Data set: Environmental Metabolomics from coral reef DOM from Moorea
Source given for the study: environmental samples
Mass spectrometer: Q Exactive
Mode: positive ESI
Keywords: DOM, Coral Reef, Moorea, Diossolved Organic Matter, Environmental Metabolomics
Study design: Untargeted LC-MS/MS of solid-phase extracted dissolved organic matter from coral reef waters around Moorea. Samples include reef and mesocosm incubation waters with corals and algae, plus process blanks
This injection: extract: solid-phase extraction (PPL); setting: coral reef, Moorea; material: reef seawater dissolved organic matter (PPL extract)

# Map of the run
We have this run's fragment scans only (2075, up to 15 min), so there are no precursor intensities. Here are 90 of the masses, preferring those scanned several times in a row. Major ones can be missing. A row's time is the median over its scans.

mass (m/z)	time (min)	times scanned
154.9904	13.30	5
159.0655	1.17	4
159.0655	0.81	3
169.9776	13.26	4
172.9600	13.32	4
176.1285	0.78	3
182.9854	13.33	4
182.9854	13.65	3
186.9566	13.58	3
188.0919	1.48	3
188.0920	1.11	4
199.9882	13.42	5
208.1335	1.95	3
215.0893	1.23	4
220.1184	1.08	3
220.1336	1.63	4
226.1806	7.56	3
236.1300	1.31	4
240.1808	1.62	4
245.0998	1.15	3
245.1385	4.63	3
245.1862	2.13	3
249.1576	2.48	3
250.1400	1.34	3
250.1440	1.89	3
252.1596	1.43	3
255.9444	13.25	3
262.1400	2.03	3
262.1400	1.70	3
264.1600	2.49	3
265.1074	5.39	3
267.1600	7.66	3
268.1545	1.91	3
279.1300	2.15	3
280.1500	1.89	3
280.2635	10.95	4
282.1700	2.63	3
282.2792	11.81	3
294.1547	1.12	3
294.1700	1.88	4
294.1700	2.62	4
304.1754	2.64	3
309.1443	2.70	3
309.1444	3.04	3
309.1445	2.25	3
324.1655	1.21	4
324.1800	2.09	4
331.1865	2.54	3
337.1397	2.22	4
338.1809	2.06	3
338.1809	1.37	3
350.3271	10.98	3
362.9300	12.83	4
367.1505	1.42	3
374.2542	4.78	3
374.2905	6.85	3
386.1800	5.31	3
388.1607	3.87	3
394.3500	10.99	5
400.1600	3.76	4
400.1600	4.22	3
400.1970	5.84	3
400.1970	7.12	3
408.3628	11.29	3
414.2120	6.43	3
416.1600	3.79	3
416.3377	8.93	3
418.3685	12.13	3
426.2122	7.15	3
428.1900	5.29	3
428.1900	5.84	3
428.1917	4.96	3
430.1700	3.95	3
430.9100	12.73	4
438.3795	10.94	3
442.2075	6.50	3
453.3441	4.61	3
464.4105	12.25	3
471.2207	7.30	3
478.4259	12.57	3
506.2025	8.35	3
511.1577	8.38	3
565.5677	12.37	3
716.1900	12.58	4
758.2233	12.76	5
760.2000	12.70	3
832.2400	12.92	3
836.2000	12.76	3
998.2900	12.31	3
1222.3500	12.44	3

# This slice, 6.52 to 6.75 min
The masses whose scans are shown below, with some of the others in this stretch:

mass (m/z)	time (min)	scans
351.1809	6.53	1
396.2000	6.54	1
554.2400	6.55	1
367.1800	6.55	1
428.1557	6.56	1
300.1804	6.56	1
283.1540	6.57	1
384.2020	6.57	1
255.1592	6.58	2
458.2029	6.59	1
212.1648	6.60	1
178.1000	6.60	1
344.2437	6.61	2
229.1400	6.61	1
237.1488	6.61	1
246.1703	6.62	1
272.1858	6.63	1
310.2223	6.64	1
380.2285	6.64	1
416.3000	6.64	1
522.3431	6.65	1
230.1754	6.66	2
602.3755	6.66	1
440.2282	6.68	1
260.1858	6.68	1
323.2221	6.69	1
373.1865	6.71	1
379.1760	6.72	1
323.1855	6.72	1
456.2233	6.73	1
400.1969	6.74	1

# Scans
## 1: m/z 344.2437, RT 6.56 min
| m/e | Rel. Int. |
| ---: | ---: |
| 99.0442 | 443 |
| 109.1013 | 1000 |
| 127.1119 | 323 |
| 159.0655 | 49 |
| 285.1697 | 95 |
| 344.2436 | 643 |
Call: The ion is C18H34NO5+.
Peaks:
99.0442: C5H7O2+
109.1013: C8H13+
127.1119: C8H15O+
159.0655: C7H11O4+
285.1697: C15H25O5+ loss of C3H9N
344.2436: C18H34NO5+ precursor

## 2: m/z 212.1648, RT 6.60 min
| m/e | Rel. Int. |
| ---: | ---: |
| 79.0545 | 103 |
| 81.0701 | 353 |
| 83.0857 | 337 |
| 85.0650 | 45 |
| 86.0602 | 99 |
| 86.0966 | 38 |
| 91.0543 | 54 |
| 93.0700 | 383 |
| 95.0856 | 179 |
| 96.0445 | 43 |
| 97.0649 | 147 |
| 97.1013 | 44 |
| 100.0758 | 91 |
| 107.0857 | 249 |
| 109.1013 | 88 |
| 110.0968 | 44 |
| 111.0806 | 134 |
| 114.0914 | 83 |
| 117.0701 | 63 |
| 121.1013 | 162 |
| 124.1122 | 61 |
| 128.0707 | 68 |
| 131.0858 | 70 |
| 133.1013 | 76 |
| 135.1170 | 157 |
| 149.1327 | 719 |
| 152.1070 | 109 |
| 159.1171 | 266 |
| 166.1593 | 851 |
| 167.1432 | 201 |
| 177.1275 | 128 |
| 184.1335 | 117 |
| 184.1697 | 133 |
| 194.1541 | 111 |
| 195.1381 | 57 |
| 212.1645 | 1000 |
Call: The ion is C12H22NO2+.
Peaks:
79.0545: C6H7+
81.0701: C6H9+
83.0857: C6H11+
85.0650: C5H9O+
86.0602: C4H8NO+
86.0966: C5H12N+
91.0543: C7H7+
93.0700: C7H9+
95.0856: C7H11+
96.0445: C5H6NO+
97.0649: C6H9O+
97.1013: C7H13+
100.0758: C5H10NO+
107.0857: C8H11+
109.1013: C8H13+
110.0968: C7H12N+
111.0806: C7H11O+
114.0914: C6H12NO+ loss of C6H10O
117.0701: C9H9+
121.1013: C9H13+ loss of C3H9NO2
124.1122: C8H14N+ loss of C4H8O2
128.0707: C6H10NO2+ loss of C6H12
131.0858: C10H11+
133.1013: C10H13+
135.1170: C10H15+ loss of C2H7NO2
149.1327: C11H17+ loss of CH5NO2
152.1070: C9H14NO+ loss of C3H8O
159.1171: C12H15+ loss of 2 H2O + NH3
166.1593: C11H20N+ loss of CH2O2
167.1432: C11H19O+ loss of CH3NO
177.1275: C12H17O+ loss of H2O + NH3
184.1335: C10H18NO2+ loss of C2H4
184.1697: C11H22NO+ loss of CO
194.1541: C12H20NO+ loss of H2O
195.1381: C12H19O2+ loss of NH3
212.1645: C12H22NO2+ precursor

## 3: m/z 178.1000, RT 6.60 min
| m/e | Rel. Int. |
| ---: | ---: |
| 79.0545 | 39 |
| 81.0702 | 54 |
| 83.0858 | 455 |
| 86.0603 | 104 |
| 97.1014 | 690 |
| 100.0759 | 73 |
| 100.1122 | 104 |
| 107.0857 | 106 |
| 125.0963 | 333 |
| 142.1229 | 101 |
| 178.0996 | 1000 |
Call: [M+H]+ of C8H16ClNO; best candidate, uncertain: 8-chlorooctanamide, NC(=O)CCCCCCCCl. Class: Fatty Acyls.
Peaks:
79.0545: C6H7+
81.0702: C6H9+
83.0858: C6H11+ loss of C2H6ClNO
86.0603: C4H8NO+ loss of C4H9Cl
97.1014: C7H13+ loss of CH4ClNO
100.0759: C5H10NO+ loss of C3H7Cl
100.1122: C6H14N+ loss of C2H3ClO
142.1229: C8H16NO+ loss of HCl
178.0996: C8H17ClNO+ precursor
Ranked candidates for C8H16ClNO [M+H]+:
0.64 8-chlorooctanamide, NC(=O)CCCCCCCCl
0.36 something else

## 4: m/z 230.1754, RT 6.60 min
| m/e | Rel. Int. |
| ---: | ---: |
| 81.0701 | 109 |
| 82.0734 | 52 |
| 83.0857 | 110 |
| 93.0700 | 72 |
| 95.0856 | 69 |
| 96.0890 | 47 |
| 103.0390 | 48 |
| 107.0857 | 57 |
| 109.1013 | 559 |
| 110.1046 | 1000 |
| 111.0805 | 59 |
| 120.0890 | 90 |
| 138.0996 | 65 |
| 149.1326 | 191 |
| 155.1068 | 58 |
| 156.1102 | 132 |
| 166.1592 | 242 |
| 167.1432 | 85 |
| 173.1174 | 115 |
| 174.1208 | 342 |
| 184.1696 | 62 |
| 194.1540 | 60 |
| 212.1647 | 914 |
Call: C12H24NO3+; most likely C12H23NO3 as [M+H]+. No structure assigned.
Peaks:
81.0701: C6H9+
83.0857: C6H11+
93.0700: C7H9+
95.0856: C7H11+
103.0390: C4H7O3+
107.0857: C8H11+
109.1013: C8H13+
111.0805: C7H11O+
149.1326: C11H17+
155.1068: C9H15O2+ loss of C3H9NO
166.1592: C11H20N+ loss of CH2O2 + H2O
167.1432: C11H19O+ loss of CH5NO2
173.1174: C9H17O3+ loss of C3H7N
184.1696: C11H22NO+ loss of CH2O2
194.1540: C12H20NO+ loss of 2 H2O
212.1647: C12H22NO2+ loss of H2O

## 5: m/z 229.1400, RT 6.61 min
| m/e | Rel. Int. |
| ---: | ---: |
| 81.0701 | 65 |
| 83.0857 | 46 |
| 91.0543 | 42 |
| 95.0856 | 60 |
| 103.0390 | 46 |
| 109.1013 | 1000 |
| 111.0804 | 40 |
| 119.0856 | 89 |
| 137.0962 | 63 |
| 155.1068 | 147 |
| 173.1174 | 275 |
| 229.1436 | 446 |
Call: Unassigned.

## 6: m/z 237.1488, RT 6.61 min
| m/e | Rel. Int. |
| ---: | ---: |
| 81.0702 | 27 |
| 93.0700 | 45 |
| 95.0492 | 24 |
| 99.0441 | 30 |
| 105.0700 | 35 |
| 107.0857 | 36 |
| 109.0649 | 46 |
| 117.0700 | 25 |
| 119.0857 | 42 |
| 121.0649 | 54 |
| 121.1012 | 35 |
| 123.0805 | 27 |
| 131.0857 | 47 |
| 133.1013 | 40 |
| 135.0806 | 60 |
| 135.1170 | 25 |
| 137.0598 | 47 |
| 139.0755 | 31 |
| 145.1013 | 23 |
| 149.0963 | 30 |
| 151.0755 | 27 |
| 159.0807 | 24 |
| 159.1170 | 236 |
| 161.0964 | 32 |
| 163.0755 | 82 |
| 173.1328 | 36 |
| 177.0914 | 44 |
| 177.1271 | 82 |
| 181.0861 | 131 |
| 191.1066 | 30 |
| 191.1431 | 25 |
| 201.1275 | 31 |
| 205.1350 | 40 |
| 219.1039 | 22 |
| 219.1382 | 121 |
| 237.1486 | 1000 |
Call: C14H21O3+; most likely C14H20O3 as [M+H]+. No structure assigned.
Peaks:
81.0702: C6H9+
93.0700: C7H9+
95.0492: C6H7O+
99.0441: C5H7O2+
105.0700: C8H9+
107.0857: C8H11+
109.0649: C7H9O+
117.0700: C9H9+
119.0857: C9H11+
121.0649: C8H9O+
121.1012: C9H13+
123.0805: C8H11O+
131.0857: C10H11+
133.1013: C10H13+
135.0806: C9H11O+
135.1170: C10H15+
137.0598: C8H9O2+
139.0755: C8H11O2+ loss of C6H10O
145.1013: C11H13+ loss of C3H8O3
149.0963: C10H13O+ loss of C4H8O2
151.0755: C9H11O2+ loss of C5H10O
159.0807: C11H11O+
159.1170: C12H15+ loss of C2H6O3
161.0964: C11H13O+ loss of C3H8O2
163.0755: C10H11O2+ loss of C4H10O
173.1328: C13H17+ loss of CH2O2 + H2O
177.0914: C11H13O2+ loss of C3H8O
177.1271: C12H17O+ loss of C2H4O2
181.0861: C10H13O3+ loss of C4H8
191.1066: C12H15O2+ loss of C2H6O
191.1431: C13H19O+ loss of CH2O2
201.1275: C14H17O+ loss of 2 H2O
219.1382: C14H19O2+ loss of H2O
237.1486: C14H21O3+ precursor

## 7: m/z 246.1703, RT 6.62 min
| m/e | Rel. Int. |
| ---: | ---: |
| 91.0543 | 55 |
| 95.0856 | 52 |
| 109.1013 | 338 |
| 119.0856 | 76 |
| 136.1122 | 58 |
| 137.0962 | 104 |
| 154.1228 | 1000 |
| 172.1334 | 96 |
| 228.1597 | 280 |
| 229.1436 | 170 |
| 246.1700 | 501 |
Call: The ion is C12H24NO4+.
Peaks:
91.0543: C7H7+
95.0856: C7H11+
109.1013: C8H13+
119.0856: C9H11+
136.1122: C9H14N+
137.0962: C9H13O+
154.1228: C9H16NO+ loss of C3H8O3
172.1334: C9H18NO2+ loss of C3H6O2
228.1597: C12H22NO3+ loss of H2O
229.1436: C12H21O4+ loss of NH3
246.1700: C12H24NO4+ precursor

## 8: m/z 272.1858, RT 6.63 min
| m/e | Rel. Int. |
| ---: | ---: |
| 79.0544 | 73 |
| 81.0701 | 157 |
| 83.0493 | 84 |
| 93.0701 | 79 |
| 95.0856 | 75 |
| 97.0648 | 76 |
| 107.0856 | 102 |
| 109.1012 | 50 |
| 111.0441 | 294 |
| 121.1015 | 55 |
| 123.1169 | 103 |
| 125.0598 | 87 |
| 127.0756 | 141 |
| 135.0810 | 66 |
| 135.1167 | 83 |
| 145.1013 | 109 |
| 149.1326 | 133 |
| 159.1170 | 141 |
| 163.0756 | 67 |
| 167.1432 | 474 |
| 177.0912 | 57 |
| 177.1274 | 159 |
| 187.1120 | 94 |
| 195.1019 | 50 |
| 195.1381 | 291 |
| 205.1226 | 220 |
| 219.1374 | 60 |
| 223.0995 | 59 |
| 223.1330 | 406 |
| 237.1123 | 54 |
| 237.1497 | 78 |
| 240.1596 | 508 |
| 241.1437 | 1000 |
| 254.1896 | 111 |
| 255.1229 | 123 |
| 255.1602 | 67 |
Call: The ion is C14H26NO4+.
Peaks:
79.0544: C6H7+
81.0701: C6H9+
83.0493: C5H7O+
93.0701: C7H9+
95.0856: C7H11+
97.0648: C6H9O+
107.0856: C8H11+
109.1012: C8H13+
111.0441: C6H7O2+
121.1015: C9H13+
123.1169: C9H15+
125.0598: C7H9O2+
127.0756: C7H11O2+
135.0810: C9H11O+
135.1167: C10H15+
145.1013: C11H13+
149.1326: C11H17+
159.1170: C12H15+
167.1432: C11H19O+
177.0912: C11H13O2+
177.1274: C12H17O+
187.1120: C13H15O+
195.1019: C11H15O3+
195.1381: C12H19O2+ loss of C2H7NO2
205.1226: C13H17O2+
219.1374: C14H19O2+ loss of 2 H2O + NH3
223.1330: C13H19O3+
237.1497: C14H21O3+ loss of H2O + NH3
240.1596: C13H22NO3+ loss of CH4O
241.1437: C13H21O4+ loss of CH5N
255.1602: C14H23O4+ loss of NH3

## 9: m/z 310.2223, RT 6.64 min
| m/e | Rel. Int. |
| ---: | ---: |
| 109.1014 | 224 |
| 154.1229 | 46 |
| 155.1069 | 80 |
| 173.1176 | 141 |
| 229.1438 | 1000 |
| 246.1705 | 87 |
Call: C14H32NO6+; most likely C14H28O6 as [M+NH4]+. No structure assigned. This scan alone may not settle the call.
Peaks:
109.1014: C8H13+
154.1229: C9H16NO+
155.1069: C9H15O2+
229.1438: C12H21O4+
246.1705: C12H24NO4+

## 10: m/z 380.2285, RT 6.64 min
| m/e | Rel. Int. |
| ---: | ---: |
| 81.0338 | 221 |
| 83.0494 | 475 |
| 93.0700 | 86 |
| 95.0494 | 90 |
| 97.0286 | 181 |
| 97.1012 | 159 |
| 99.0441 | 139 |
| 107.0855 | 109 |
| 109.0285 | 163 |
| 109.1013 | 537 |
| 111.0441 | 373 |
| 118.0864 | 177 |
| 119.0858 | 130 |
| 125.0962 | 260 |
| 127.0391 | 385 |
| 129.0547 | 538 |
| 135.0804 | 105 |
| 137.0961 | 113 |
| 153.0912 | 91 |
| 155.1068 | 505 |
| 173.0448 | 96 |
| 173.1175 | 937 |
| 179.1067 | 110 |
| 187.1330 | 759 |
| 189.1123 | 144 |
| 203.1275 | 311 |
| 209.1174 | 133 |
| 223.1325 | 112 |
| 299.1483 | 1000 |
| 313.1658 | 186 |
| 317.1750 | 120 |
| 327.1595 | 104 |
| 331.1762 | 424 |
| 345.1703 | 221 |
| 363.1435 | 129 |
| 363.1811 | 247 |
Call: C17H34NO8+; most likely C17H30O8 as [M+NH4]+. No structure assigned.
Peaks:
81.0338: C5H5O+
83.0494: C5H7O+
93.0700: C7H9+
95.0494: C6H7O+
97.0286: C5H5O2+
97.1012: C7H13+
99.0441: C5H7O2+
107.0855: C8H11+
109.0285: C6H5O2+
109.1013: C8H13+
111.0441: C6H7O2+
119.0858: C9H11+
125.0962: C8H13O+
127.0391: C6H7O3+
129.0547: C6H9O3+
135.0804: C9H11O+
137.0961: C9H13O+
153.0912: C9H13O2+
155.1068: C9H15O2+
173.0448: C7H9O5+
173.1175: C9H17O3+
179.1067: C11H15O2+
187.1330: C10H19O3+
189.1123: C9H17O4+
203.1275: C10H19O4+
209.1174: C12H17O3+
299.1483: C15H23O6+
313.1658: C16H25O6+
331.1762: C16H27O7+

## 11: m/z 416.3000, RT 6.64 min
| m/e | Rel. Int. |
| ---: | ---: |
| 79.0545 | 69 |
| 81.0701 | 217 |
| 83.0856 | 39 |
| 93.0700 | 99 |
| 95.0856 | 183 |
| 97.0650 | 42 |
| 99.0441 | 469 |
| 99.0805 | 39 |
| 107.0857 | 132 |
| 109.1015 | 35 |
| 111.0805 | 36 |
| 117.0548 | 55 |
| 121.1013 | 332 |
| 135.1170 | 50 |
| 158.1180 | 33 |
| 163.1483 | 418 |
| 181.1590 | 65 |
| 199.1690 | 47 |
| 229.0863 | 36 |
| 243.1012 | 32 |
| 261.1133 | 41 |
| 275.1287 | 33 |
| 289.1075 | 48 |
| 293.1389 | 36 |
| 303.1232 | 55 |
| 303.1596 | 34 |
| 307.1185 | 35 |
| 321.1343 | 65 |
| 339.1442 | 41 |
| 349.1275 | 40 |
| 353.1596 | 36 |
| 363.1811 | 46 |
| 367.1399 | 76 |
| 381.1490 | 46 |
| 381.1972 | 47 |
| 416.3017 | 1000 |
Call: Tentative composition C22H42NO6+.
Peaks:
79.0545: C6H7+
81.0701: C6H9+
83.0856: C6H11+
93.0700: C7H9+
95.0856: C7H11+
97.0650: C6H9O+
99.0441: C5H7O2+
99.0805: C6H11O+
107.0857: C8H11+
109.1015: C8H13+
111.0805: C7H11O+
117.0548: C5H9O3+
121.1013: C9H13+
135.1170: C10H15+
158.1180: C8H16NO2+
163.1483: C12H19+
181.1590: C12H21O+
199.1690: C12H23O2+
416.3017: C22H42NO6+ precursor

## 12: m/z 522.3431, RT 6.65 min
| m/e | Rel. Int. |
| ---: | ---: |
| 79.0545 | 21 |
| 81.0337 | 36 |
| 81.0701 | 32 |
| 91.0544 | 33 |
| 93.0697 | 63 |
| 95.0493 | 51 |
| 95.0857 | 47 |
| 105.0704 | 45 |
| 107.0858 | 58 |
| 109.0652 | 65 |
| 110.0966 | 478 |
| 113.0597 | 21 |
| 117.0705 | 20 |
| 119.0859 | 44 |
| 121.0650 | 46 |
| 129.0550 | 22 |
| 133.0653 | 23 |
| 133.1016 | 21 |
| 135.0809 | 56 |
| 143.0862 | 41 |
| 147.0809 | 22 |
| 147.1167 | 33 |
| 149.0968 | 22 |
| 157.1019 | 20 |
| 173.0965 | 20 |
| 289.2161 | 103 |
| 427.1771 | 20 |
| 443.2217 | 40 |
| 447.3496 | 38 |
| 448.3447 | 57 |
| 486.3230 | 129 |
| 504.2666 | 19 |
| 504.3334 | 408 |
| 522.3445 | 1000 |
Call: The ion is C29H48NO7+.
Peaks:
79.0545: C6H7+
81.0337: C5H5O+
81.0701: C6H9+
91.0544: C7H7+
93.0697: C7H9+
95.0493: C6H7O+
95.0857: C7H11+
105.0704: C8H9+
107.0858: C8H11+
109.0652: C7H9O+
110.0966: C7H12N+
113.0597: C6H9O2+
117.0705: C9H9+
119.0859: C9H11+
121.0650: C8H9O+
129.0550: C6H9O3+
133.0653: C9H9O+
133.1016: C10H13+
135.0809: C9H11O+
143.0862: C11H11+
147.0809: C10H11O+
147.1167: C11H15+
149.0968: C10H13O+
157.1019: C12H13+
173.0965: C12H13O+
289.2161: C19H29O2+
486.3230: C29H44NO5+ loss of 2 H2O
504.3334: C29H46NO6+ loss of H2O
522.3445: C29H48NO7+ precursor

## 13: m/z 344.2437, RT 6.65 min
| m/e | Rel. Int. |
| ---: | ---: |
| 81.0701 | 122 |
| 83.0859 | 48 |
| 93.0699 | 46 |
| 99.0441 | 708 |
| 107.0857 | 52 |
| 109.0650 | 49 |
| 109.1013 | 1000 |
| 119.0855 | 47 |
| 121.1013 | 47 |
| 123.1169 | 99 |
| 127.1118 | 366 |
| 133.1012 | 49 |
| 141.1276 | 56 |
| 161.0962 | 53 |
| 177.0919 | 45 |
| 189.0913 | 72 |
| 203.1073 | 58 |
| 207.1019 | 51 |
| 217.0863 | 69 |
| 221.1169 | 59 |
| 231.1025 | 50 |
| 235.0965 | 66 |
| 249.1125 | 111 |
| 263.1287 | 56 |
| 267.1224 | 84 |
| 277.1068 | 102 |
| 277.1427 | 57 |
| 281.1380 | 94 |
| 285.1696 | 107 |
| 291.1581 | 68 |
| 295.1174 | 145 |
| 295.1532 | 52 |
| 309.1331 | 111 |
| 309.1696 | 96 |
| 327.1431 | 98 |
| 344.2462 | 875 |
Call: Precursor loses C3H9N to 285.1696. Low-mass fragments fit 141.1276 C9H17O+, 127.1118 C8H15O+, 123.1169 C9H15+, 109.1013 C8H13+, 107.0857 C8H11+, 99.0441 C5H7O2+, 81.0701 C6H9+. Tentative formulas, best first: C18H34NO5+ 0.46.

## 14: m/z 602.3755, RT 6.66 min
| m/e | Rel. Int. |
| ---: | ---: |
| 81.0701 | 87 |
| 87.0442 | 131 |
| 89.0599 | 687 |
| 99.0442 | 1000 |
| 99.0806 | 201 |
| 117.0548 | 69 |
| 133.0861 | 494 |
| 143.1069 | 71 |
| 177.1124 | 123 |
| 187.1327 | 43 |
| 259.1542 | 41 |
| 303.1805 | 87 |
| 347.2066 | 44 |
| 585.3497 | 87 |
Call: C27H56NO13+; most likely C27H52O13 as [M+NH4]+. No structure assigned.
Peaks:
81.0701: C6H9+
87.0442: C4H7O2+
89.0599: C4H9O2+
99.0442: C5H7O2+
99.0806: C6H11O+
117.0548: C5H9O3+
133.0861: C6H13O3+
143.1069: C8H15O2+
177.1124: C8H17O4+
187.1327: C10H19O3+
259.1542: C13H23O5+
303.1805: C15H27O6+
585.3497: C27H53O13+ loss of NH3

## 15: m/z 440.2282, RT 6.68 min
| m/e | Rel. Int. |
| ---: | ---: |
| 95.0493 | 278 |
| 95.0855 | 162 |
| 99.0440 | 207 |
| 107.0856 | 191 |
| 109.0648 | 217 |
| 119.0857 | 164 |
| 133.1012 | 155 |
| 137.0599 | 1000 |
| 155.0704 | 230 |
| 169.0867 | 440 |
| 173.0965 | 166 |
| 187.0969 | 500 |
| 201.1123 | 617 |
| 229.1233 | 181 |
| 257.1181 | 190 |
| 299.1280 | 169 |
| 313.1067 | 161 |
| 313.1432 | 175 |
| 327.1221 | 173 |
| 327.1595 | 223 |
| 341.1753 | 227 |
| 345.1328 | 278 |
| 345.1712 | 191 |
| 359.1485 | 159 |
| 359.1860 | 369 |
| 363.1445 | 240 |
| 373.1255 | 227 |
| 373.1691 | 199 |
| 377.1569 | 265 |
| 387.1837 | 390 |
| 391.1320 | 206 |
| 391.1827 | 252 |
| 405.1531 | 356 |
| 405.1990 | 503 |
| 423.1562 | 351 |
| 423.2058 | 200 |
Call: C22H34NO8+; most likely C22H30O8 as [M+NH4]+. No structure assigned.
Peaks:
95.0493: C6H7O+
95.0855: C7H11+
99.0440: C5H7O2+
107.0856: C8H11+
109.0648: C7H9O+
119.0857: C9H11+
133.1012: C10H13+
137.0599: C8H9O2+
155.0704: C8H11O3+
169.0867: C9H13O3+
173.0965: C12H13O+
187.0969: C9H15O4+
201.1123: C10H17O4+
229.1233: C15H17O2+
313.1432: C19H21O4+
327.1221: C19H19O5+
327.1595: C20H23O4+
341.1753: C21H25O4+
345.1328: C19H21O6+
359.1485: C20H23O6+
359.1860: C21H27O5+
363.1445: C19H23O7+

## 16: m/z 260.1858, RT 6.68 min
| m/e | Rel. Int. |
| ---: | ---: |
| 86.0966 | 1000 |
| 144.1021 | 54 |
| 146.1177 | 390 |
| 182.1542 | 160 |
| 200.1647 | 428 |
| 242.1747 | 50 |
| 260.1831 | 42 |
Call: The ion is C13H26NO4+. Class: Carboxylic acids and derivatives.
Peaks:
86.0966: C5H12N+
144.1021: C7H14NO2+
146.1177: C7H16NO2+
182.1542: C11H20NO+ loss of C2H6O3
200.1647: C11H22NO2+ loss of C2H4O2
242.1747: C13H24NO3+ loss of H2O
260.1831: C13H26NO4+ precursor

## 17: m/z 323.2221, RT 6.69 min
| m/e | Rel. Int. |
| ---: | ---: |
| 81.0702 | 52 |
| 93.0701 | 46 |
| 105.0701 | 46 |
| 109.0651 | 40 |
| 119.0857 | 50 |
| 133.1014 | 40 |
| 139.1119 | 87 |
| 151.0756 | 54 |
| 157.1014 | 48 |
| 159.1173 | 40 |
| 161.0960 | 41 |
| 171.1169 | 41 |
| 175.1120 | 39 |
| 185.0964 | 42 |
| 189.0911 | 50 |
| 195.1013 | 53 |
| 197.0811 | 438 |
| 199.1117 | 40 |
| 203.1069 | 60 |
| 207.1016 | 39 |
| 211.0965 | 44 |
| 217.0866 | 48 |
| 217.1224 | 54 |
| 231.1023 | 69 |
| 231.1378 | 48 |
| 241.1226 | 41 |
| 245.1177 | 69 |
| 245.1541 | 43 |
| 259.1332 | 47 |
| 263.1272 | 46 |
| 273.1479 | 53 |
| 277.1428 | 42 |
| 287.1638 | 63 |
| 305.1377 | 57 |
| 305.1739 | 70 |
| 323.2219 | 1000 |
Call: The ion is C19H31O4+.
Peaks:
81.0702: C6H9+
93.0701: C7H9+
105.0701: C8H9+
109.0651: C7H9O+
119.0857: C9H11+
133.1014: C10H13+
139.1119: C9H15O+
151.0756: C9H11O2+
157.1014: C12H13+
159.1173: C12H15+
161.0960: C11H13O+
171.1169: C13H15+
175.1120: C12H15O+
195.1013: C11H15O3+
197.0811: C10H13O4+
207.1016: C12H15O3+
211.0965: C11H15O4+
245.1541: C16H21O2+
323.2219: C19H31O4+ precursor
Ranked candidates for C19H30O4 [M+H]+:
0.32 decylubiquinone, CCCCCCCCCCC1=C(C)C(=O)C(OC)=C(OC)C1=O
0.09 CC12CCC(O)CC1=CC(O)C1C2CCC2(C)C(O)C(O)CC12
0.59 something else

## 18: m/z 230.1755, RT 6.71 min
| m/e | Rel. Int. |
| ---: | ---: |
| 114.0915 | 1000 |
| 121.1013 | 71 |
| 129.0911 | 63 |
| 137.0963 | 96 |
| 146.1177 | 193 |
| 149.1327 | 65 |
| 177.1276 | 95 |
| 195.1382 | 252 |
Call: The ion is C12H24NO3+.
Peaks:
114.0915: C6H12NO+
121.1013: C9H13+
129.0911: C7H13O2+
137.0963: C9H13O+
146.1177: C7H16NO2+ loss of C5H8O
149.1327: C11H17+
177.1276: C12H17O+ loss of 2 H2O + NH3
195.1382: C12H19O2+ loss of H2O + NH3
Ranked candidates for C12H23NO3 [M+H]+:
0.11 6-(hexanoylamino)hexanoic acid, CCCCCC(=O)NCCCCCC(=O)O
0.89 something else

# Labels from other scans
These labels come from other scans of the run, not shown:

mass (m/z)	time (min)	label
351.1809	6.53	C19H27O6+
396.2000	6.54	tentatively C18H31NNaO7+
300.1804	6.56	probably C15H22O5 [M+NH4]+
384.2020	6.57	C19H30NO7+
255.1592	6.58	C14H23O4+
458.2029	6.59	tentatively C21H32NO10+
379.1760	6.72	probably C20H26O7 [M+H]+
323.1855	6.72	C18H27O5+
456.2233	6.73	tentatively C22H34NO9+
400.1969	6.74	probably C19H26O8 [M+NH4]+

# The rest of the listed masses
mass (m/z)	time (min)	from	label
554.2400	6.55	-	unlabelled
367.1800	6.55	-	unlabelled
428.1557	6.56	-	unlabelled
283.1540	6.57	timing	probably [M+H]+ of the molecule that gives 300.1804 (C15H22O5)
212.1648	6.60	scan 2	C12H22NO2+
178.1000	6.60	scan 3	tentatively 8-chlorooctanamide, C8H16ClNO [M+H]+
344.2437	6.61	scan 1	C18H34NO5+
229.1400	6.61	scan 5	unlabelled
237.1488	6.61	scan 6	probably C14H20O3 [M+H]+
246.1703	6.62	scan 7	C12H24NO4+
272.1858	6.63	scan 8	C14H26NO4+
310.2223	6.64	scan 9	probably C14H28O6 [M+NH4]+
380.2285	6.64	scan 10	probably C17H30O8 [M+NH4]+
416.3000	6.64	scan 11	tentatively C22H42NO6+
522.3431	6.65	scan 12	C29H48NO7+
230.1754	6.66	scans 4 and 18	probably C12H23NO3 [M+H]+
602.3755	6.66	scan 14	probably C27H52O13 [M+NH4]+, in a PEG-type series, so probably a contaminant
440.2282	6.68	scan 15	probably C22H30O8 [M+NH4]+
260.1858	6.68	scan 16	C13H26NO4+
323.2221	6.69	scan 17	C19H31O4+
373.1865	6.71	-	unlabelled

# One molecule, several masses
- At 6.56 min, 2 masses probably come from one molecule, C15H22O5: 300.1804 [M+NH4]+ and 283.1540 [M+H]+.